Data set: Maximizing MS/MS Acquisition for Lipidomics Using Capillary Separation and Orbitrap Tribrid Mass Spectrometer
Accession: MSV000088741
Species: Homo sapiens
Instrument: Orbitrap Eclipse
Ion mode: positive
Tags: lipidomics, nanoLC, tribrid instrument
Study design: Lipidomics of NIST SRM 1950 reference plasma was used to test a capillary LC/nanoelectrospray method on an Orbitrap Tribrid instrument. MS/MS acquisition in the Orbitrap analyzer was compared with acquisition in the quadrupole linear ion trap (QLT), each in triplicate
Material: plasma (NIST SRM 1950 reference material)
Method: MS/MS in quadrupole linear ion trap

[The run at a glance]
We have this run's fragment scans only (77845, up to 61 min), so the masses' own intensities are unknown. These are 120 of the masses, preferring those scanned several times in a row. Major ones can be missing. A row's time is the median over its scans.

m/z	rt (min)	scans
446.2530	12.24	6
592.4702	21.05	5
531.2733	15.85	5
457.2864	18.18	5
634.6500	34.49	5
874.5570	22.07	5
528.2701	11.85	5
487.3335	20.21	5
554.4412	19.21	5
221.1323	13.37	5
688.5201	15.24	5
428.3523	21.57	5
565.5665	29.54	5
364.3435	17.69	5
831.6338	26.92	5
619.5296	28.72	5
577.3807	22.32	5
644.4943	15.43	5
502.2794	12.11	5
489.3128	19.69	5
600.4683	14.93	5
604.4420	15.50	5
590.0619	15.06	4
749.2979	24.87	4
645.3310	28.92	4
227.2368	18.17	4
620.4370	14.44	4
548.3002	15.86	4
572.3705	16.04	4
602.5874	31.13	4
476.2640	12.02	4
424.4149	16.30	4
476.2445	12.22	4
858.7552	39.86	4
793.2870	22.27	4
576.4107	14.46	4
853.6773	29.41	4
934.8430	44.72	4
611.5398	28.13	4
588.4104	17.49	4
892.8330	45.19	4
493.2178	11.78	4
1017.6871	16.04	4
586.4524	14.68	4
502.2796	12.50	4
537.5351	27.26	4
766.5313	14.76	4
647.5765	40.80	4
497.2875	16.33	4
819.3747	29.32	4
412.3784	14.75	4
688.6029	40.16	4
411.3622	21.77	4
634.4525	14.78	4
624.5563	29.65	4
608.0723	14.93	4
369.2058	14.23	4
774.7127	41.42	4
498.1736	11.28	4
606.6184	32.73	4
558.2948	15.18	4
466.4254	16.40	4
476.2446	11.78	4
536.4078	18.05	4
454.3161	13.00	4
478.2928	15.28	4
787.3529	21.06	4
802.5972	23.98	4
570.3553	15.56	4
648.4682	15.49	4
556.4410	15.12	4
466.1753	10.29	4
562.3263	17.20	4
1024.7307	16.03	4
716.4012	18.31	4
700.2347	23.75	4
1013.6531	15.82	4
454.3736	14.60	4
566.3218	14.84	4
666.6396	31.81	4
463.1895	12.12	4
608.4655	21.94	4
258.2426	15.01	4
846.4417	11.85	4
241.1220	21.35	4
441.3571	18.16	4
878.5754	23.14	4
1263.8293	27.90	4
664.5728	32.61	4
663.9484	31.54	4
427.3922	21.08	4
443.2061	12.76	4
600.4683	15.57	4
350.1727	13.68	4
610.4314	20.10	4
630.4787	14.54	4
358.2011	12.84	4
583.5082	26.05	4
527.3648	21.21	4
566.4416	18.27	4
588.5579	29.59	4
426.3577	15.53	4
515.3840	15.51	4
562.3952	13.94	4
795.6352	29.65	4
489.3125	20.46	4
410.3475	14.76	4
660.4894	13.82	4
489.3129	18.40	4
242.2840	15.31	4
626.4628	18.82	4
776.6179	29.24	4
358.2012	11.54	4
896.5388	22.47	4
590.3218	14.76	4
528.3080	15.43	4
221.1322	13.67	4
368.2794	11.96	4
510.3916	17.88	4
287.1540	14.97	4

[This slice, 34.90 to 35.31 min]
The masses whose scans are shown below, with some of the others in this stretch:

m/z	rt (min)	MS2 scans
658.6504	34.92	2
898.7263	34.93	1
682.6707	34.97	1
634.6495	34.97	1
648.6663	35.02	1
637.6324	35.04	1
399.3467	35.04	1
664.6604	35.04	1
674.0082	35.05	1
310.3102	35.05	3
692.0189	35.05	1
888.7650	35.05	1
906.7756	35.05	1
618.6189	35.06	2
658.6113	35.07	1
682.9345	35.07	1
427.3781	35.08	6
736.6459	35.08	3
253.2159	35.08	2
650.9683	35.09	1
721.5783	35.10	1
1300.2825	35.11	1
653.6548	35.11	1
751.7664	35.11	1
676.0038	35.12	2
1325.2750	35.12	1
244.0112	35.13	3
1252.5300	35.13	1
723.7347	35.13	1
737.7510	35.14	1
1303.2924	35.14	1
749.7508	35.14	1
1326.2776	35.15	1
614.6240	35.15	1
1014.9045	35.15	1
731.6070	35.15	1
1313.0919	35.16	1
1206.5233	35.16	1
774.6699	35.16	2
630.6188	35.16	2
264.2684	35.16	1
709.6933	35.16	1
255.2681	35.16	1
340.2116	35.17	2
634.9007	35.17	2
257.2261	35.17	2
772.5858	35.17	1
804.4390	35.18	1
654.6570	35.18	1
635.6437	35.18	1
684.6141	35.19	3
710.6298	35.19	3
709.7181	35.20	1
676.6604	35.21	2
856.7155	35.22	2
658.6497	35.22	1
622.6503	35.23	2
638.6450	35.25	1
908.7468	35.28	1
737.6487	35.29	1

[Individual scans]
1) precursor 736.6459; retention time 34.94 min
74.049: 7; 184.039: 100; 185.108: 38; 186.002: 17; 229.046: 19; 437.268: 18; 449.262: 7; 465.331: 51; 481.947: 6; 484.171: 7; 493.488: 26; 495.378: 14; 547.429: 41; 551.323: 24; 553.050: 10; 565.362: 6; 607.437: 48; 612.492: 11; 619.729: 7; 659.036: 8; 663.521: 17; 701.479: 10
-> Ion formula probably C45H86NO6+. Some main peaks are unassigned, so the spectrum may be mixed.

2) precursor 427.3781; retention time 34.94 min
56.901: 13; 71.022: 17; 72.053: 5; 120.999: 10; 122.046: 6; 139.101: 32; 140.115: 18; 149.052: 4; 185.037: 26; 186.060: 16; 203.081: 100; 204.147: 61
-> Ion formula probably C26H51O4+. A better scan would help confirm this. Some main peaks are unassigned, so the spectrum may be mixed.

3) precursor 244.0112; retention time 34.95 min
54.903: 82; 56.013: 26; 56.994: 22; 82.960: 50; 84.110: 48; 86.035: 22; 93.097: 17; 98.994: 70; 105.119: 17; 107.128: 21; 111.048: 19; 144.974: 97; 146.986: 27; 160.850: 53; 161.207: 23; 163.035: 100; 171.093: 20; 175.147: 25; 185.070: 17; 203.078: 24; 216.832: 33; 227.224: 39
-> No formula scored well. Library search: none.

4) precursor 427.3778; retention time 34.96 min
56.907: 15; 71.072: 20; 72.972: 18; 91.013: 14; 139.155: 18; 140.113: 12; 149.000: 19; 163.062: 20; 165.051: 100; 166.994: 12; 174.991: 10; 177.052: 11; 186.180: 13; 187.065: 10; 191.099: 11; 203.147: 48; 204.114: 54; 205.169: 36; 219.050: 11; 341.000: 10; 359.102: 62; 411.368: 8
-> The ion is C26H51O4+. A better scan would help confirm this. Some main peaks are unassigned, so the spectrum may be mixed.

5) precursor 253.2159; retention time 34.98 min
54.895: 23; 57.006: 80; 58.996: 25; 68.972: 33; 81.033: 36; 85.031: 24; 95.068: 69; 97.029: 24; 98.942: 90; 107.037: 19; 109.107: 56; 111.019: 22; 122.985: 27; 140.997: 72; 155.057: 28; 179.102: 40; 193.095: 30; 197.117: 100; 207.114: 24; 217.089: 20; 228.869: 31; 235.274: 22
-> No formula scored well. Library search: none.

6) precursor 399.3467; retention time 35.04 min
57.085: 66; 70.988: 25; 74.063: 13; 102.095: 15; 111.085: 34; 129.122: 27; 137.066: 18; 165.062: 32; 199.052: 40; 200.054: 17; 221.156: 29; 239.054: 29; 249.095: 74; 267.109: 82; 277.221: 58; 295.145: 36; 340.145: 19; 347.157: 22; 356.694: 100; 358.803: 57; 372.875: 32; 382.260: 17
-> Ion formula probably C24H47O4+. Some main peaks are unassigned, so the spectrum may be mixed.

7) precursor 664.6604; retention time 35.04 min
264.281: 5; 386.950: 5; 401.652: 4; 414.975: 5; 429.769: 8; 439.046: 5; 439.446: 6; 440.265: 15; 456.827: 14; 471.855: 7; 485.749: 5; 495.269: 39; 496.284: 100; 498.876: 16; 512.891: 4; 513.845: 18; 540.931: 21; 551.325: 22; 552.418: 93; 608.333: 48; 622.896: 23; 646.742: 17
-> Ion formula probably C43H86NO3+. Some main peaks are unassigned, so the spectrum may be mixed.

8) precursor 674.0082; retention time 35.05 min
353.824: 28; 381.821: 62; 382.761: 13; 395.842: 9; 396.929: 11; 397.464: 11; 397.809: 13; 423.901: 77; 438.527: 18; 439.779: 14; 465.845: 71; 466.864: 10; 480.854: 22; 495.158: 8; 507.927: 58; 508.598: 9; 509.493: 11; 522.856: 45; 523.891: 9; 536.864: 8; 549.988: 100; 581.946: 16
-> Likely inorganic or metal-containing ion. Estimated probability 0.65.

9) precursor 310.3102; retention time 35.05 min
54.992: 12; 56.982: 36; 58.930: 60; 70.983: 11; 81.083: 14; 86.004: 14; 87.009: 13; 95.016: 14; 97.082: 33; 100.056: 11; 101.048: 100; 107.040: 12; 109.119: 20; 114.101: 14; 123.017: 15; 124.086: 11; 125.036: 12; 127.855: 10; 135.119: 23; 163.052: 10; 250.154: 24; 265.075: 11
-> Ion formula probably C20H40NO+. Some main peaks are unassigned, so the spectrum may be mixed.

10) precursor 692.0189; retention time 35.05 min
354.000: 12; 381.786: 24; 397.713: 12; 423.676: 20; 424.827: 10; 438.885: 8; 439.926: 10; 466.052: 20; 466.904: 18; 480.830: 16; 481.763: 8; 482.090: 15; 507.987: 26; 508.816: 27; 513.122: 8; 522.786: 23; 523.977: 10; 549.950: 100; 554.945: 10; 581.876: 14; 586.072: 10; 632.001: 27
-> Likely inorganic or metal-containing ion. Estimated probability 0.65.

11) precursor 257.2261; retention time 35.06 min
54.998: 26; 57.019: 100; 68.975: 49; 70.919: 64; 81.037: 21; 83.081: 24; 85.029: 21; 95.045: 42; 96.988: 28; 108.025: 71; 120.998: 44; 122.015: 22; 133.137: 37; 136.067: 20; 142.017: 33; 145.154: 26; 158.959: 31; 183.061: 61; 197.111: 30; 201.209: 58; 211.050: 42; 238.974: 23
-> Ion formula probably C19H29+. Possibly formed in the source. Some main peaks are unassigned, so the spectrum may be mixed.

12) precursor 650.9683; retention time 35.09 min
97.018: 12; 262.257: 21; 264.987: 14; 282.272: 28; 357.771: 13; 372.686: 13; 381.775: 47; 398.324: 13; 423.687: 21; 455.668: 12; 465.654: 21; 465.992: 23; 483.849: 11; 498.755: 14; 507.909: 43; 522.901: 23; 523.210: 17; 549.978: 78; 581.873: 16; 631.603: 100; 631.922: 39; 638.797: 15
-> Likely inorganic or metal-containing ion. Estimated probability 0.65.

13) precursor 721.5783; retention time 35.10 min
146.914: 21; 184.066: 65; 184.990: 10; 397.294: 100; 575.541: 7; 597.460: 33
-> Ion formula probably C42H82NaO5S+. This ion alone may not settle the call.

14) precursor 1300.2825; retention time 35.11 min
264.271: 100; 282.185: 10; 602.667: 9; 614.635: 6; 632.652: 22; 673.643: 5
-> The ion is C84H167N2O6+. A better scan would help confirm this.

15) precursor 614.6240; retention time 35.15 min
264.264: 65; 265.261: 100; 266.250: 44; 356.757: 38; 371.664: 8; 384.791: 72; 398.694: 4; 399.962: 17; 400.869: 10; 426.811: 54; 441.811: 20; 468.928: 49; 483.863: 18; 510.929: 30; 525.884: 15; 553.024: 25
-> Likely inorganic or metal-containing ion. Estimated probability 0.65.

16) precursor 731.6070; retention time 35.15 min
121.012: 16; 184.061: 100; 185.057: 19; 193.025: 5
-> Ion formula probably C41H84N2O6P+. Estimated probability 0.52.
Annotated peaks:
  185.057 C5H14O5P+
  193.025 C6H10O5P+

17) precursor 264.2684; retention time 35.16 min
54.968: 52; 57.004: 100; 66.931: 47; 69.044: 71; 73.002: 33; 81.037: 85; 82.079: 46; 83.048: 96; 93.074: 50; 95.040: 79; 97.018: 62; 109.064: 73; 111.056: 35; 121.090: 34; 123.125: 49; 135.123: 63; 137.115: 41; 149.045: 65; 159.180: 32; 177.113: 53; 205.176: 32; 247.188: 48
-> Ion formula probably C18H34N+. Possibly formed in the source. Some main peaks are unassigned, so the spectrum may be mixed.

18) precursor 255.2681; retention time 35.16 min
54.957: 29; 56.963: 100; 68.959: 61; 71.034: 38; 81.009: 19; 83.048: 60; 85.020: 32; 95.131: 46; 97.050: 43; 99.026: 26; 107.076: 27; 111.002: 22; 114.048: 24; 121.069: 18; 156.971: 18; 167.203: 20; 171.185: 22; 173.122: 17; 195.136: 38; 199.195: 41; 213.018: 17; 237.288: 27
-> No formula scored well. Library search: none.

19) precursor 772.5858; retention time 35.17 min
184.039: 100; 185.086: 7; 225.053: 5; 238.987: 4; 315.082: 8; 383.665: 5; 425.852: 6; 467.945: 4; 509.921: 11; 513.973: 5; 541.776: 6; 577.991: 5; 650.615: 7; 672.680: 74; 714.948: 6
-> Ion formula probably C43H83NO8P+. Estimated probability 0.57. Likely class: Glycerophospholipids.
Annotated peaks:
  184.039 C11H6NO2+
  225.053 C14H9O3+

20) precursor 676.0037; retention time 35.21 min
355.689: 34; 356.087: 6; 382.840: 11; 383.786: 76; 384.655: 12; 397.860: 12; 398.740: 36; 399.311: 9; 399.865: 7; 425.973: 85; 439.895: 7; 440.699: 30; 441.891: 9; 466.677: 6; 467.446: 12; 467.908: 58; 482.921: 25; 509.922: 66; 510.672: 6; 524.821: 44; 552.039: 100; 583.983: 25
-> Likely inorganic or metal-containing ion. Estimated probability 0.65.

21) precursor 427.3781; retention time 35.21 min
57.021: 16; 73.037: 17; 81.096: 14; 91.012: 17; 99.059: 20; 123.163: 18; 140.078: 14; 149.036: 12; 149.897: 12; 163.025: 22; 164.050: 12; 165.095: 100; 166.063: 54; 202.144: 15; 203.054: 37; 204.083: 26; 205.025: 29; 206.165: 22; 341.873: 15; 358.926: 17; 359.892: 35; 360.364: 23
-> The ion is C26H51O4+. A better scan would help confirm this. Some main peaks are unassigned, so the spectrum may be mixed.

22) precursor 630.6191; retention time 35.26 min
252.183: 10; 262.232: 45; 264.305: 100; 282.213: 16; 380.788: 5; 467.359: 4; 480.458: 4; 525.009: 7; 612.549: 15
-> Ion formula probably C42H80NO2+. This ion alone may not settle the call. Some main peaks are unassigned, so the spectrum may be mixed.

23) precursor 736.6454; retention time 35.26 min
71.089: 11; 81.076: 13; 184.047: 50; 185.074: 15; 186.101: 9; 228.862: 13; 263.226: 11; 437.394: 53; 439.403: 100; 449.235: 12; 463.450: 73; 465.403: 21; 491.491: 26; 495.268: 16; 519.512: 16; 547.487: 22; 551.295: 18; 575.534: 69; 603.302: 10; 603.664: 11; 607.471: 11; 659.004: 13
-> Ion formula probably C45H86NO6+.

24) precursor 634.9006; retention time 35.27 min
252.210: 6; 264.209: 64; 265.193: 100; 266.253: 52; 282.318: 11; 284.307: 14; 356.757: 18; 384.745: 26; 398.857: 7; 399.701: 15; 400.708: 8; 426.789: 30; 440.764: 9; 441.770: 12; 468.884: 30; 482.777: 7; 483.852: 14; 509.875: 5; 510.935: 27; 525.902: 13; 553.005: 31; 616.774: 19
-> Likely inorganic or metal-containing ion. Estimated probability 0.65.

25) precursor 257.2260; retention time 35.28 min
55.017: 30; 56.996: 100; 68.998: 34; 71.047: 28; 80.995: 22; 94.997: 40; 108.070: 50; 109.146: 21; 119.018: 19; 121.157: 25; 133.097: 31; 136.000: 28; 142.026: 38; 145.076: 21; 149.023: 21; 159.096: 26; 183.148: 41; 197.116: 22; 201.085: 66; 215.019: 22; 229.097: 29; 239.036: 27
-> No formula scored well. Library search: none.

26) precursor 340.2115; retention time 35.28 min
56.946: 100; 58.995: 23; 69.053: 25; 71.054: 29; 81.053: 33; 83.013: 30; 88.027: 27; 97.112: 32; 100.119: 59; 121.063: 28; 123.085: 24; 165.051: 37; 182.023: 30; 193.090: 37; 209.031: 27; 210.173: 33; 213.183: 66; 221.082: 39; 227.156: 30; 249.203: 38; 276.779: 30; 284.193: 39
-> Ion formula probably C18H30NO5+.

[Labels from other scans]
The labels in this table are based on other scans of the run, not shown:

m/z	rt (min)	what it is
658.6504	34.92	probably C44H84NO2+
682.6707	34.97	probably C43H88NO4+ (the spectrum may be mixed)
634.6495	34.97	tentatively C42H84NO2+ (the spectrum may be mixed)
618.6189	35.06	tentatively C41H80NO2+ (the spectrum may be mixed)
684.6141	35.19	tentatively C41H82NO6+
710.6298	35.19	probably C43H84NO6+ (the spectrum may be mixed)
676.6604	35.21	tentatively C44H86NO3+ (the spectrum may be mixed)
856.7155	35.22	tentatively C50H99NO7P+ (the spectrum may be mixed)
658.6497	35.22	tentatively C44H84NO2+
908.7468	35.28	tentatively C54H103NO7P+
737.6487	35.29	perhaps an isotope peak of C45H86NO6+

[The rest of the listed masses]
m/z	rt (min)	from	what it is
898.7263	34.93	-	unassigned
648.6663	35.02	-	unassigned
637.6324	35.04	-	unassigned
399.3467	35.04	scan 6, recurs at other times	tentatively C24H47O4+ (the spectrum may be mixed) (perhaps background, or a peak's tail)
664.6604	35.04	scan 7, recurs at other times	tentatively C43H86NO3+ (the spectrum may be mixed) (perhaps background, or a peak's tail)
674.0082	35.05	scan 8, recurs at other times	probably an inorganic or metal-containing ion (perhaps background, or a peak's tail)
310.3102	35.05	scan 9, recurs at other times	tentatively C20H40NO+ (the spectrum may be mixed) (perhaps background, or a peak's tail)
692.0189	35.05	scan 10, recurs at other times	probably an inorganic or metal-containing ion (perhaps background, or a peak's tail)
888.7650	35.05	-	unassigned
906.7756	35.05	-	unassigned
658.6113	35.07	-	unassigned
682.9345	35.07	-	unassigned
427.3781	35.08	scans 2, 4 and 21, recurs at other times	tentatively C26H51O4+ (the spectrum may be mixed) (perhaps background, or a peak's tail)
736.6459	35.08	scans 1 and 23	tentatively C45H86NO6+ (the spectrum may be mixed)
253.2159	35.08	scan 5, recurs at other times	unassigned (perhaps background, or a peak's tail)
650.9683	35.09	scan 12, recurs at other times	probably an inorganic or metal-containing ion (perhaps background, or a peak's tail)
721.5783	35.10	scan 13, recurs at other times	tentatively C42H82NaO5S+ (perhaps background, or a peak's tail)
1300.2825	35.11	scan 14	probably C84H167N2O6+
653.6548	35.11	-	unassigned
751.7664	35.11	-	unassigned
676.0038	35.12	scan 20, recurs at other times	probably an inorganic or metal-containing ion (perhaps background, or a peak's tail)
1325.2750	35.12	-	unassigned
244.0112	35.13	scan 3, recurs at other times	unassigned (perhaps background, or a peak's tail)
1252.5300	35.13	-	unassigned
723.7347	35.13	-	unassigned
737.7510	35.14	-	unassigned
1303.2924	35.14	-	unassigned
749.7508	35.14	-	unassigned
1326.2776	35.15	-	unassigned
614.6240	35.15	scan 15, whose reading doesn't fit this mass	unassigned
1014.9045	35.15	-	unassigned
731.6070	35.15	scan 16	tentatively C41H84N2O6P+
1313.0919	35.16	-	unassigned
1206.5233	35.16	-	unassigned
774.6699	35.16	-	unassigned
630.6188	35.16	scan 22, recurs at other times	tentatively C42H80NO2+ (the spectrum may be mixed) (perhaps background, or a peak's tail)
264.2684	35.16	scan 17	tentatively C18H34N+ (the spectrum may be mixed)
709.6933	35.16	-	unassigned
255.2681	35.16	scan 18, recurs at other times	unassigned (perhaps background, or a peak's tail)
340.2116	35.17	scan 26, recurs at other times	tentatively C18H30NO5+ (perhaps background, or a peak's tail)
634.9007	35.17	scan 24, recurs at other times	probably an inorganic or metal-containing ion (perhaps background, or a peak's tail)
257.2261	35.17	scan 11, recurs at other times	tentatively C19H29+ (the spectrum may be mixed) (perhaps background, or a peak's tail)
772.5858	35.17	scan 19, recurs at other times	tentatively C43H83NO8P+ (perhaps background, or a peak's tail)
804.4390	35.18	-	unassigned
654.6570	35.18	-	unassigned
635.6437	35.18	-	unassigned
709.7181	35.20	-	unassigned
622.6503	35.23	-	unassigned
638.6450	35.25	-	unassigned